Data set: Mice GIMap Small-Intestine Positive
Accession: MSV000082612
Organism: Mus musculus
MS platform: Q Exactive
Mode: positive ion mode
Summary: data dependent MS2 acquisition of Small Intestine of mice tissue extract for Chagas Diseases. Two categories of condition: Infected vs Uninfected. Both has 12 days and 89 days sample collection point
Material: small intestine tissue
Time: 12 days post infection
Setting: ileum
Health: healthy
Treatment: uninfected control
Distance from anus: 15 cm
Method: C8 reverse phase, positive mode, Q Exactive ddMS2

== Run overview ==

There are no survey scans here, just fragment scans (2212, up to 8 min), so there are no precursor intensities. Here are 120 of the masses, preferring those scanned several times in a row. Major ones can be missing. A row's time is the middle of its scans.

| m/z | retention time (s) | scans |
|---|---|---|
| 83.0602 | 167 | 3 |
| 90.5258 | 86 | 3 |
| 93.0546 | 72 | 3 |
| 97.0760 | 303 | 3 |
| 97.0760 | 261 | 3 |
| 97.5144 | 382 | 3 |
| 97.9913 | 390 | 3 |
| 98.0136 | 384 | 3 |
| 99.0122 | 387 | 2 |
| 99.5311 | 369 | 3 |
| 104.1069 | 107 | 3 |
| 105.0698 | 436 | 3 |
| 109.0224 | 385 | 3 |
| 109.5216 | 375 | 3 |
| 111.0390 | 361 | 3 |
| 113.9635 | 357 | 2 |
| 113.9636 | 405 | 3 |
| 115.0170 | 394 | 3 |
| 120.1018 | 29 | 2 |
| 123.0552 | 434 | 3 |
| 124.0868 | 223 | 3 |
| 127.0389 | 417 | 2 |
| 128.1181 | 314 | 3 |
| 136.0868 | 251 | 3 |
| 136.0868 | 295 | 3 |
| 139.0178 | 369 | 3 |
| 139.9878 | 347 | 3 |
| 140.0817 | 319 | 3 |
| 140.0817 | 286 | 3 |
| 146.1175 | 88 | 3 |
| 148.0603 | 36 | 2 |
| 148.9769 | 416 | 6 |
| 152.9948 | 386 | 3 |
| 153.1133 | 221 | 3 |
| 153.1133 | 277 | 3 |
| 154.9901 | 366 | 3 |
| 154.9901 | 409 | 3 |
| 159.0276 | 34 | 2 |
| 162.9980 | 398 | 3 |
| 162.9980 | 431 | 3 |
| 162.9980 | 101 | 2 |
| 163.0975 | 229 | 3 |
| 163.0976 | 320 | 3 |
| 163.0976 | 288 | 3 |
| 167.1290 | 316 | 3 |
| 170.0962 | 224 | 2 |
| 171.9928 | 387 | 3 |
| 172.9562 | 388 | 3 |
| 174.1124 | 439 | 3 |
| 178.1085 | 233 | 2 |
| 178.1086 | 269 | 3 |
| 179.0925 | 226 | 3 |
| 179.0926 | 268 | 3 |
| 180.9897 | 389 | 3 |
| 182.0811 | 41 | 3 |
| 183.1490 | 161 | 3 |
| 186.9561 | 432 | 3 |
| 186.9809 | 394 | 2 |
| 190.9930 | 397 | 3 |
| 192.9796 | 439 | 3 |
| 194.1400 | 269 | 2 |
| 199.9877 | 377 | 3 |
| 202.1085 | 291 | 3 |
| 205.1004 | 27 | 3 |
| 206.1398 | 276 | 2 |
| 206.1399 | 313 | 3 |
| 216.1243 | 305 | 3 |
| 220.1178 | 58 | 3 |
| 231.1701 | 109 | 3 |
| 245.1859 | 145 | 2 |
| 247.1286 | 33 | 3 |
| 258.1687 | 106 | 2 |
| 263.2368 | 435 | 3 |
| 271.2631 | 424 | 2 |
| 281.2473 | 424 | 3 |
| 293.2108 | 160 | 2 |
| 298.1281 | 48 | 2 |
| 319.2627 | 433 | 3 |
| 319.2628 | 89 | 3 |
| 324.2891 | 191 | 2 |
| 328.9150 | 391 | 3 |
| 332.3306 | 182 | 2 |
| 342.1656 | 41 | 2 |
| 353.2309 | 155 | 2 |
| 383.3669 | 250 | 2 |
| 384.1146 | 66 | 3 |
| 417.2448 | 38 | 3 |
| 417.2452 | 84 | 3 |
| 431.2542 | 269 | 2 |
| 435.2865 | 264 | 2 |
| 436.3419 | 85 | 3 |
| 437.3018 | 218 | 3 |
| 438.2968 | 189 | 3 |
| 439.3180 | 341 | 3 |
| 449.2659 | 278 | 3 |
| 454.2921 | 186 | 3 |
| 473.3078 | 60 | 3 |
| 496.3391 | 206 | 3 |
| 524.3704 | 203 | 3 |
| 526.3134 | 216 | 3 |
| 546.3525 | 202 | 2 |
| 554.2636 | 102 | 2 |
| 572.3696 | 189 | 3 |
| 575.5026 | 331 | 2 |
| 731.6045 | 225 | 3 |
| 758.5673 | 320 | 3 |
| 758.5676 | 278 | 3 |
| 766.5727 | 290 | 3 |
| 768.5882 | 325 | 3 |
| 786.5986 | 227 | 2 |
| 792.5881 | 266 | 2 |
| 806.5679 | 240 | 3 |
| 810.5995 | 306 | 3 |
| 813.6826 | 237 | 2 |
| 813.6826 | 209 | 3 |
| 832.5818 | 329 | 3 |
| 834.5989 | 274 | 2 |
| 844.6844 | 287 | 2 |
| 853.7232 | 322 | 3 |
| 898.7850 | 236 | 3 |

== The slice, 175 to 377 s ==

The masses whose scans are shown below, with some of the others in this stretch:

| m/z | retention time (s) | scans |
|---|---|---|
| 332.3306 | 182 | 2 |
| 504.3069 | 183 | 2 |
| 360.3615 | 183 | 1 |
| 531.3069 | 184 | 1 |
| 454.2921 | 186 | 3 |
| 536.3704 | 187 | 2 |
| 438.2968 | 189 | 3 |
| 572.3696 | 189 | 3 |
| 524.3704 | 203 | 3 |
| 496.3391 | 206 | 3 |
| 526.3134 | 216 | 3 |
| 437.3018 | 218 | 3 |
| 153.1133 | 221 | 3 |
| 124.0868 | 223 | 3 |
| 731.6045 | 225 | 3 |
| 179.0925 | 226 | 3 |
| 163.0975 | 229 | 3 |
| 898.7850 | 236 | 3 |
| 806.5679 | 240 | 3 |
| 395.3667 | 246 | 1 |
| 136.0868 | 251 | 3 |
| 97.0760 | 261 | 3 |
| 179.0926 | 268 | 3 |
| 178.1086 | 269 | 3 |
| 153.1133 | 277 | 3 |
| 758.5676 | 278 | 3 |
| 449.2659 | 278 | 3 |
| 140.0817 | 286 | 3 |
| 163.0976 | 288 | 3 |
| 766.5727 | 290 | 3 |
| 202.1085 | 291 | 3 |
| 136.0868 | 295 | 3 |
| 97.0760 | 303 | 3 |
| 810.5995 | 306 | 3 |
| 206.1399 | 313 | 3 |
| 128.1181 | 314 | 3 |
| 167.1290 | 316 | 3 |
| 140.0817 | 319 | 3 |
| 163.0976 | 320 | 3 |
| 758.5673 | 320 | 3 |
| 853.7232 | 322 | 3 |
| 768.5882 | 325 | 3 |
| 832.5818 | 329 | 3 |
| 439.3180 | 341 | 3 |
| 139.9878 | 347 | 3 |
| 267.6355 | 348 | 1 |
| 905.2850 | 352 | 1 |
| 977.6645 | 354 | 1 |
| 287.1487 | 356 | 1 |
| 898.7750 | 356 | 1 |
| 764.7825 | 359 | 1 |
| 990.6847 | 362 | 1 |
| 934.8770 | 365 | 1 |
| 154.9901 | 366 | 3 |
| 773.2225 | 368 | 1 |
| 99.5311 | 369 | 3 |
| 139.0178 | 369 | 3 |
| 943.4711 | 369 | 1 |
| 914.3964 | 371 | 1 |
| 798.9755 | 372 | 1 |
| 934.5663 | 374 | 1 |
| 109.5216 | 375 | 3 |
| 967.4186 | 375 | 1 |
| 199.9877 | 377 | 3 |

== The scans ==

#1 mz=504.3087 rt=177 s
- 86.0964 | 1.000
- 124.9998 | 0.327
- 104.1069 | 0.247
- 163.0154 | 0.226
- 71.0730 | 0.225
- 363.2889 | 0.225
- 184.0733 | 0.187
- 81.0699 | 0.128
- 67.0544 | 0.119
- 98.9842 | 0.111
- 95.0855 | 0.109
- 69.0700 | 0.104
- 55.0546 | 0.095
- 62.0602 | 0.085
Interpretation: Composition C25H47NO7P+; not identified further.
Peak formulas, by exact mass: 55.0546: C4H7+; 62.0602: C2H8NO+; 67.0544: C5H7+; 69.0700: C5H9+; 81.0699: C6H9+; 86.0964: C5H12N+; 95.0855: C7H11+; 98.9842: H4O4P+; 104.1069: C5H14NO+; 124.9998: C2H6O4P+; 163.0154: C5H8O4P+; 184.0733: C5H15NO4P+; 363.2889: C23H39O3+

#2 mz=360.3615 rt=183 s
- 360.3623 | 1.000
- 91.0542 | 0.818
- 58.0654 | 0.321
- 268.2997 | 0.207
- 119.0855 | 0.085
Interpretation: C25H46N+; most likely C25H46N as [M]+. No structure assigned. Class: Benzene and substituted derivatives.
Peak formulas, by exact mass: 58.0654: C3H8N+; 91.0542: C7H7+; 119.0855: C9H11+; 268.2997: C18H38N+ loss of C7H8; 360.3623: precursor
Ranked candidates for C25H46N [M]+: (4-ethylphenyl)methyl-dimethyl-tetradecylazanium, CCCCCCCCCCCCCC[N+](C)(C)Cc1ccc(CC)cc1, p=49%; Cetalkonium, CCCCCCCCCCCCCCCC[N+](C)(C)Cc1ccccc1, p=13%; other, p=38%

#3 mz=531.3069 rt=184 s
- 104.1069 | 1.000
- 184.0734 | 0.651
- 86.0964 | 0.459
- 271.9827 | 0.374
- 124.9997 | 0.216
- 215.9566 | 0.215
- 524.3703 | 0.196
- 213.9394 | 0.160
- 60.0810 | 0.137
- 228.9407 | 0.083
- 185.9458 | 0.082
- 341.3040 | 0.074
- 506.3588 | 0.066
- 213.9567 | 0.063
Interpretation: Fragments with one fitting formula: 104.1069 C5H14NO+, 86.0964 C5H12N+, 60.0810 C3H10N+. No formula scored well. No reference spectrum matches.

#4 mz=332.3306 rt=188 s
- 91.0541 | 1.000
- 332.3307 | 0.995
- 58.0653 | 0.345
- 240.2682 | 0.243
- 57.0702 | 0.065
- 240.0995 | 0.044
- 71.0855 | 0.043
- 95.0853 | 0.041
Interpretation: [M]+ of C23H42N: Benzyl-dimethyl-tetradecylammonium, CCCCCCCCCCCCCC[N+](C)(C)Cc1ccccc1, or an isomer much like it. Class: Benzene and substituted derivatives.
Peak formulas, by exact mass: 57.0702: C4H9+; 58.0653: C3H8N+; 71.0855: C5H11+; 91.0541: C7H7+; 95.0853: C7H11+; 240.2682: C16H34N+ loss of C7H8; 332.3307: precursor

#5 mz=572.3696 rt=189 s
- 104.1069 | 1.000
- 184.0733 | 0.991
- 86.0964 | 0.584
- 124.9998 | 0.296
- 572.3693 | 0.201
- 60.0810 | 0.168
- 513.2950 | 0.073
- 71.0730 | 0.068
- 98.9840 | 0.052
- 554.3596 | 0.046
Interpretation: [M+H]+ of LPC 22:4, C30H54NO7P.
Peak formulas, by exact mass: 60.0810: C3H10N+; 86.0964: C5H12N+; 98.9840: H4O4P+; 104.1069: C5H14NO+; 124.9998: C2H6O4P+; 184.0733: C5H15NO4P+; 554.3596: C30H53NO6P+ loss of H2O; 572.3693: precursor

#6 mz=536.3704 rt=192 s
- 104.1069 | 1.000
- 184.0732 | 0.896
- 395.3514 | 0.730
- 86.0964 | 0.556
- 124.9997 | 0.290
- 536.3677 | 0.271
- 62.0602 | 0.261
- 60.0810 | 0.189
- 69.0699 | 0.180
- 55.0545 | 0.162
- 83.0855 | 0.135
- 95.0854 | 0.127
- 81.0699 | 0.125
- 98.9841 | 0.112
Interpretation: Composition C27H55NO7P+; not identified further.
Peak formulas, by exact mass: 55.0545: C4H7+; 60.0810: C3H10N+; 62.0602: C2H8NO+; 69.0699: C5H9+; 81.0699: C6H9+; 83.0855: C6H11+; 86.0964: C5H12N+; 95.0854: C7H11+; 98.9841: H4O4P+; 104.1069: C5H14NO+; 124.9997: C2H6O4P+; 184.0732: C5H15NO4P+; 395.3514: C25H47O3+; 536.3677: precursor

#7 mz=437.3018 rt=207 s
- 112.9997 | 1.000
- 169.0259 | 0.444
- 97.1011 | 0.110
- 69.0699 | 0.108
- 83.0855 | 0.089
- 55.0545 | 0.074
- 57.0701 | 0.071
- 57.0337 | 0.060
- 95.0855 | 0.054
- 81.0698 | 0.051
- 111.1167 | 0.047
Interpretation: C22H46O6P+; most likely C22H45O6P as [M+H]+. No structure assigned.
Peak formulas, by exact mass: 55.0545: C4H7+; 57.0337: C3H5O+; 57.0701: C4H9+; 69.0699: C5H9+; 81.0698: C6H9+; 83.0855: C6H11+; 95.0855: C7H11+; 97.1011: C7H13+; 111.1167: C8H15+; 112.9997: CH6O4P+; 169.0259: C4H10O5P+
Ranked candidates for C22H45O6P [M+H]+: CCCCCCCCC=CCCCCCCCCOCC(O)COP(=O)(O)OC (in silico), p=18%; other, p=82%

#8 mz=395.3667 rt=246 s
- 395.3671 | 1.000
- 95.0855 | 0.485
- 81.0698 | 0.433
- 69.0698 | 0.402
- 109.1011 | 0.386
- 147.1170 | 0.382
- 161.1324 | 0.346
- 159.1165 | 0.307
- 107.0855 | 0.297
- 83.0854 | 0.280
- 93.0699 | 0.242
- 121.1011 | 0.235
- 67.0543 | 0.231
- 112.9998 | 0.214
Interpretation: C29H47+; most likely C29H50O2 as [M+H-2H2O]+. No structure assigned.
Peak formulas, by exact mass: 67.0543: C5H7+; 69.0698: C5H9+; 81.0698: C6H9+; 83.0854: C6H11+; 93.0699: C7H9+; 95.0855: C7H11+; 107.0855: C8H11+; 109.1011: C8H13+; 121.1011: C9H13+; 147.1170: C11H15+; 159.1165: C12H15+; 161.1324: C12H17+; 395.3671: precursor

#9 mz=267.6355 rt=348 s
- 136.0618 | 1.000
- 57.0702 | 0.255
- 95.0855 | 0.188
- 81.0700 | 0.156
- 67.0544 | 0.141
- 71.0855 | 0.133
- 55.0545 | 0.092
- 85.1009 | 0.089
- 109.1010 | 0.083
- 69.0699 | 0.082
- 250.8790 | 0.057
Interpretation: Fragments with one fitting formula: 67.0544 C5H7+, 57.0702 C4H9+, 55.0545 C4H7+. No formula scored well. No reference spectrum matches.

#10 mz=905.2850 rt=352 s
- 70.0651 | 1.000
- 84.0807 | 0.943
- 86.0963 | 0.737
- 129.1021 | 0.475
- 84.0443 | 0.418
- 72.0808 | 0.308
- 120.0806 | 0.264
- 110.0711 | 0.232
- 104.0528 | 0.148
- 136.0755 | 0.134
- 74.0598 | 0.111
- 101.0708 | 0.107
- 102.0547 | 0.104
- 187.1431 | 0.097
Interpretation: Fragments with one fitting formula: 136.0755 C8H10NO+, 129.1021 C6H13N2O+, 120.0806 C8H10N+, 110.0711 C5H8N3+, 102.0547 C4H8NO2+, 101.0708 C4H9N2O+, 86.0963 C5H12N+, 84.0807 C5H10N+, 84.0443 C4H6NO+, 74.0598 C3H8NO+, 72.0808 C4H10N+, 70.0651 C4H8N+. No formula scored well. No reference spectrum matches.

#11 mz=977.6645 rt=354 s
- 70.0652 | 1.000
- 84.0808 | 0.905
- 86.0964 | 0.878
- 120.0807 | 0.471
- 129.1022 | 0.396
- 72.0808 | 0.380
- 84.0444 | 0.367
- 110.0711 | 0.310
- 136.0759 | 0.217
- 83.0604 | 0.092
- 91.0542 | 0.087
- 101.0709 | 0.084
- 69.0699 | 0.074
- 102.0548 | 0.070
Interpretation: Fragments with one fitting formula: 136.0759 C8H10NO+, 129.1022 C6H13N2O+, 120.0807 C8H10N+, 110.0711 C5H8N3+, 102.0548 C4H8NO2+, 101.0709 C4H9N2O+, 91.0542 C7H7+, 86.0964 C5H12N+, 84.0808 C5H10N+, 84.0444 C4H6NO+, 83.0604 C4H7N2+, 72.0808 C4H10N+, 70.0652 C4H8N+, 69.0699 C5H9+. No formula scored well. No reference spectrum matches.

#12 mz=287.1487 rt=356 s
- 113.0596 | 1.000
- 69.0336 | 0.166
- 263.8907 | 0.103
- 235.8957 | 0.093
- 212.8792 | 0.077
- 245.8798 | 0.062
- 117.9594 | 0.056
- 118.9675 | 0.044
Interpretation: [M+H]+ of C14H22O6; best candidate, uncertain: C=C(C)C(=O)OCCOCCOCCOC(=O)C(=C)C. Class: Carboxylic acids and derivatives.
Peak formulas, by exact mass: 69.0336: C4H5O+; 113.0596: C6H9O2+
Ranked candidates for C14H22O6 [M+H]+: C=C(C)C(=O)OCCOCCOCCOC(=O)C(=C)C, p=64%; other, p=36%

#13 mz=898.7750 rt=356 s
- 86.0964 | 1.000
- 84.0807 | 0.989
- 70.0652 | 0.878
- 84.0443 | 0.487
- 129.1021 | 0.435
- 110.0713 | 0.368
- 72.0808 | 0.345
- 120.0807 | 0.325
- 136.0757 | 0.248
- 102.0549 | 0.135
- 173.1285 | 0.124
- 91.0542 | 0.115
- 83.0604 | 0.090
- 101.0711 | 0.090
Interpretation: Fragments with one fitting formula: 173.1285 C8H17N2O2+, 136.0757 C8H10NO+, 129.1021 C6H13N2O+, 120.0807 C8H10N+, 110.0713 C5H8N3+, 102.0549 C4H8NO2+, 101.0711 C4H9N2O+, 91.0542 C7H7+, 86.0964 C5H12N+, 84.0807 C5H10N+, 84.0443 C4H6NO+, 83.0604 C4H7N2+, 72.0808 C4H10N+, 70.0652 C4H8N+. No formula scored well. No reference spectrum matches.

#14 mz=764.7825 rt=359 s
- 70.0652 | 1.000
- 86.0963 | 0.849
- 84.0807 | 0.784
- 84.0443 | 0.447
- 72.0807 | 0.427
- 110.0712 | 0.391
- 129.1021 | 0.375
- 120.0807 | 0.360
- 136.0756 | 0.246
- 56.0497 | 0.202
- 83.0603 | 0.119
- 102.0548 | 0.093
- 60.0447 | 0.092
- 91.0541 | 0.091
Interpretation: Fragments with one fitting formula: 136.0756 C8H10NO+, 129.1021 C6H13N2O+, 120.0807 C8H10N+, 110.0712 C5H8N3+, 102.0548 C4H8NO2+, 91.0541 C7H7+, 86.0963 C5H12N+, 84.0807 C5H10N+, 84.0443 C4H6NO+, 83.0603 C4H7N2+, 72.0807 C4H10N+, 70.0652 C4H8N+, 60.0447 C2H6NO+, 56.0497 C3H6N+. No formula scored well. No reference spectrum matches.

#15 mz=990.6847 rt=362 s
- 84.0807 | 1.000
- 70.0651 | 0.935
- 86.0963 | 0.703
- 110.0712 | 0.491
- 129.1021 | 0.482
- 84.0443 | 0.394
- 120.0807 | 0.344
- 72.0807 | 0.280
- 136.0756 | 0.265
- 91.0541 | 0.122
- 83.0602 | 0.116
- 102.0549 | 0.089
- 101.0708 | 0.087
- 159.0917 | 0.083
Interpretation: Fragments with one fitting formula: 159.0917 C10H11N2+, 136.0756 C8H10NO+, 129.1021 C6H13N2O+, 120.0807 C8H10N+, 110.0712 C5H8N3+, 102.0549 C4H8NO2+, 101.0708 C4H9N2O+, 91.0541 C7H7+, 86.0963 C5H12N+, 84.0807 C5H10N+, 84.0443 C4H6NO+, 83.0602 C4H7N2+, 72.0807 C4H10N+, 70.0651 C4H8N+. No formula scored well. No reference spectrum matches.

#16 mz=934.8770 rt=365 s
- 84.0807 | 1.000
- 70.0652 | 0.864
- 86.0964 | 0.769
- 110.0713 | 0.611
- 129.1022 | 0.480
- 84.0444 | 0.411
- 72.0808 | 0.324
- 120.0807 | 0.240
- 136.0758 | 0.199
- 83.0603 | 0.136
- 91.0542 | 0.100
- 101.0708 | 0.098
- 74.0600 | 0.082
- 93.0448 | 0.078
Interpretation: Fragments with one fitting formula: 136.0758 C8H10NO+, 129.1022 C6H13N2O+, 120.0807 C8H10N+, 110.0713 C5H8N3+, 101.0708 C4H9N2O+, 93.0448 C5H5N2+, 91.0542 C7H7+, 86.0964 C5H12N+, 84.0807 C5H10N+, 84.0444 C4H6NO+, 83.0603 C4H7N2+, 74.0600 C3H8NO+, 72.0808 C4H10N+, 70.0652 C4H8N+. No formula scored well. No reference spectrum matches.

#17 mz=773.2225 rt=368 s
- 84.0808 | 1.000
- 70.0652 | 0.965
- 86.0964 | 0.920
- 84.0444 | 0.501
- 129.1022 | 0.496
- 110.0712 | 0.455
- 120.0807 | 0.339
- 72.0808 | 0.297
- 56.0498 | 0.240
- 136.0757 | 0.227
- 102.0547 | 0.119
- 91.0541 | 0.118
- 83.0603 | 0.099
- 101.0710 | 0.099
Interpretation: Fragments with one fitting formula: 136.0757 C8H10NO+, 129.1022 C6H13N2O+, 120.0807 C8H10N+, 110.0712 C5H8N3+, 102.0547 C4H8NO2+, 101.0710 C4H9N2O+, 91.0541 C7H7+, 86.0964 C5H12N+, 84.0808 C5H10N+, 84.0444 C4H6NO+, 83.0603 C4H7N2+, 72.0808 C4H10N+, 70.0652 C4H8N+, 56.0498 C3H6N+. No formula scored well. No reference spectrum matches.

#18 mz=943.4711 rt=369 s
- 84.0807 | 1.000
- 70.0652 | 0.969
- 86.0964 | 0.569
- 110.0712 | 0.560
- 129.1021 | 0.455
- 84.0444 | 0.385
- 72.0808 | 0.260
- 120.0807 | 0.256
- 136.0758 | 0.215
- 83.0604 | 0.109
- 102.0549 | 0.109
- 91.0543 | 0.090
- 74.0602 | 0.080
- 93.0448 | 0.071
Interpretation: Fragments with one fitting formula: 136.0758 C8H10NO+, 129.1021 C6H13N2O+, 120.0807 C8H10N+, 110.0712 C5H8N3+, 102.0549 C4H8NO2+, 93.0448 C5H5N2+, 91.0543 C7H7+, 86.0964 C5H12N+, 84.0807 C5H10N+, 84.0444 C4H6NO+, 83.0604 C4H7N2+, 74.0602 C3H8NO+, 72.0808 C4H10N+, 70.0652 C4H8N+. No formula scored well. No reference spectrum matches.

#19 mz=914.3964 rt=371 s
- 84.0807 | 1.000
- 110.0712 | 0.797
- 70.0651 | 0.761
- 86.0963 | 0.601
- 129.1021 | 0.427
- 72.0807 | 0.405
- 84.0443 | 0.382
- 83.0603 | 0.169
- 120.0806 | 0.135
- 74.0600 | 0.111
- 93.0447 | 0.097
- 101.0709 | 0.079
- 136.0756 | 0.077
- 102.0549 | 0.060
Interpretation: Fragments with one fitting formula: 136.0756 C8H10NO+, 129.1021 C6H13N2O+, 120.0806 C8H10N+, 110.0712 C5H8N3+, 102.0549 C4H8NO2+, 101.0709 C4H9N2O+, 93.0447 C5H5N2+, 86.0963 C5H12N+, 84.0807 C5H10N+, 84.0443 C4H6NO+, 83.0603 C4H7N2+, 74.0600 C3H8NO+, 72.0807 C4H10N+, 70.0651 C4H8N+. No formula scored well. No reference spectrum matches.

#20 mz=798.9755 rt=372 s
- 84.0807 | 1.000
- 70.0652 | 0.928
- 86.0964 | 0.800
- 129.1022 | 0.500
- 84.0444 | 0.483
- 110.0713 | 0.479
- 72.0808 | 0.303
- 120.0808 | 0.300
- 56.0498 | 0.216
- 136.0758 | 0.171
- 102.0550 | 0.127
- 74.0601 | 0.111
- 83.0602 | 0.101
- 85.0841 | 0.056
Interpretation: Fragments with one fitting formula: 136.0758 C8H10NO+, 129.1022 C6H13N2O+, 120.0808 C8H10N+, 110.0713 C5H8N3+, 102.0550 C4H8NO2+, 86.0964 C5H12N+, 84.0807 C5H10N+, 84.0444 C4H6NO+, 83.0602 C4H7N2+, 74.0601 C3H8NO+, 72.0808 C4H10N+, 70.0652 C4H8N+, 56.0498 C3H6N+. No formula scored well. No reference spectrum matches.

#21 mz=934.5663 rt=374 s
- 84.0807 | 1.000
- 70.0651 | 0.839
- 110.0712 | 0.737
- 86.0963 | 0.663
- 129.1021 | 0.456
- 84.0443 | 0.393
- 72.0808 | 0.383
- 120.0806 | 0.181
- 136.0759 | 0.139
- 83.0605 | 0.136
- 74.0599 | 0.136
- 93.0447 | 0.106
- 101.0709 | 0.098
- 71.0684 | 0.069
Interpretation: Fragments with one fitting formula: 136.0759 C8H10NO+, 129.1021 C6H13N2O+, 120.0806 C8H10N+, 110.0712 C5H8N3+, 101.0709 C4H9N2O+, 93.0447 C5H5N2+, 86.0963 C5H12N+, 84.0807 C5H10N+, 84.0443 C4H6NO+, 83.0605 C4H7N2+, 74.0599 C3H8NO+, 72.0808 C4H10N+, 70.0651 C4H8N+. No formula scored well. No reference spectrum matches.

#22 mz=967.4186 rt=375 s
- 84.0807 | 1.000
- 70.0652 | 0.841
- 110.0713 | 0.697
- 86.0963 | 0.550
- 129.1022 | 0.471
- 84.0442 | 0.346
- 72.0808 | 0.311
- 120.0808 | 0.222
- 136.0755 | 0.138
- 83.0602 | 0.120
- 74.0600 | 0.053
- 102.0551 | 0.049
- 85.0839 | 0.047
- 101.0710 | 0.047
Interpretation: Fragments with one fitting formula: 136.0755 C8H10NO+, 129.1022 C6H13N2O+, 120.0808 C8H10N+, 110.0713 C5H8N3+, 86.0963 C5H12N+, 84.0807 C5H10N+, 84.0442 C4H6NO+, 83.0602 C4H7N2+, 74.0600 C3H8NO+, 72.0808 C4H10N+, 70.0652 C4H8N+. No formula scored well. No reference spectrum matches.

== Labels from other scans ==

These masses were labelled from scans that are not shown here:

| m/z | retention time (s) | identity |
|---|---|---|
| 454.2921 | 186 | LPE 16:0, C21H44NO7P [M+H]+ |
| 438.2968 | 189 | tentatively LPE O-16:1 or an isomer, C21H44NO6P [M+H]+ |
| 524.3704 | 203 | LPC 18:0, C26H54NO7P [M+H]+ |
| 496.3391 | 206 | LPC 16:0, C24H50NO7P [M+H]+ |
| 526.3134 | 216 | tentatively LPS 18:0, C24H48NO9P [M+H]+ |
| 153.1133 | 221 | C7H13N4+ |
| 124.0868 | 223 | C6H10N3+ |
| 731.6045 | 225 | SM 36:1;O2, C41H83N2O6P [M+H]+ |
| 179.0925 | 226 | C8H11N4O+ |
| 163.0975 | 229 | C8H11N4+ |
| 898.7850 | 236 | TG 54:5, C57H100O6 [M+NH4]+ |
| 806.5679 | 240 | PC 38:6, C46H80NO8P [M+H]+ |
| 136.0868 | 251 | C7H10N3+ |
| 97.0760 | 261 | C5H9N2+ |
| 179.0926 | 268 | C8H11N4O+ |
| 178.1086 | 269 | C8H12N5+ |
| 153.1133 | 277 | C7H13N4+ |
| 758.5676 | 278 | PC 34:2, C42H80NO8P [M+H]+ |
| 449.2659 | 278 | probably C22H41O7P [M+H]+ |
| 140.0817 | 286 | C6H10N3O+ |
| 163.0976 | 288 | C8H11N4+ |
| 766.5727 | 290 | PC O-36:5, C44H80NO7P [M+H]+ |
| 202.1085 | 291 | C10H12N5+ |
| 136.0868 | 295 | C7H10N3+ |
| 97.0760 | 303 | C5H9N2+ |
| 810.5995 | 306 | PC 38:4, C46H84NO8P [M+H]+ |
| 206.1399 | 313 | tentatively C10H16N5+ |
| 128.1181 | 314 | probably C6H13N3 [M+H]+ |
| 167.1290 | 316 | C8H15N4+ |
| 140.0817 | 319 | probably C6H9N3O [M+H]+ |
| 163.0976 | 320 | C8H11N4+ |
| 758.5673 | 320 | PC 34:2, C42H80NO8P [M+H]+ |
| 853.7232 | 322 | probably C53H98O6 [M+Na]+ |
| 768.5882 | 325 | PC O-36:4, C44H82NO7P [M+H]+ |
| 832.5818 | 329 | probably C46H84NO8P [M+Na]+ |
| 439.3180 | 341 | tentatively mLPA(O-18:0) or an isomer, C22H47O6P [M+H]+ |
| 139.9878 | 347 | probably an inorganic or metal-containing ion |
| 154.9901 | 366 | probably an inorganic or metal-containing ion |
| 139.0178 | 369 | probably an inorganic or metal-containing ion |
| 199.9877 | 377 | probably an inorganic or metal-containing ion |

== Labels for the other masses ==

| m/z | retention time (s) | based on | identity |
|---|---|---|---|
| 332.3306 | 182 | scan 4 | Benzyl-dimethyl-tetradecylammonium or an isomer, C23H42N [M]+, usually a lab contaminant |
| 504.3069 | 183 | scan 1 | C25H47NO7P+ |
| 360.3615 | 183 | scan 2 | probably C25H46N [M]+ |
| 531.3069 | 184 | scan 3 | no label |
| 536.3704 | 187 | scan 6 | C27H55NO7P+ |
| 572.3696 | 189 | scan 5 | LPC 22:4, C30H54NO7P [M+H]+ |
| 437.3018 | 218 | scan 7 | probably C22H45O6P [M+H]+ |
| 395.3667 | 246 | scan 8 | probably C29H50O2 [M+H-2H2O]+ |
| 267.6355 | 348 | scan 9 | no label |
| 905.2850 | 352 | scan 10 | no label |
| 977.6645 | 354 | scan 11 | no label |
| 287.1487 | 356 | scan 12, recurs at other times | tentatively C=C(C)C(=O)OCCOCCOCCOC(=O)C(=C)C, C14H22O6 [M+H]+, usually a lab contaminant (perhaps background, or a peak's tail) |
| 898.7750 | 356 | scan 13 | no label |
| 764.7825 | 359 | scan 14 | no label |
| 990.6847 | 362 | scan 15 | no label |
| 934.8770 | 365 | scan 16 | no label |
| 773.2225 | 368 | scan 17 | no label |
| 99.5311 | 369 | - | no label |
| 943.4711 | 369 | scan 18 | no label |
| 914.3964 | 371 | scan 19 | no label |
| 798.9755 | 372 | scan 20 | no label |
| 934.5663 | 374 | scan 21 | no label |
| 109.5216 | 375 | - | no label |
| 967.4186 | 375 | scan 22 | no label |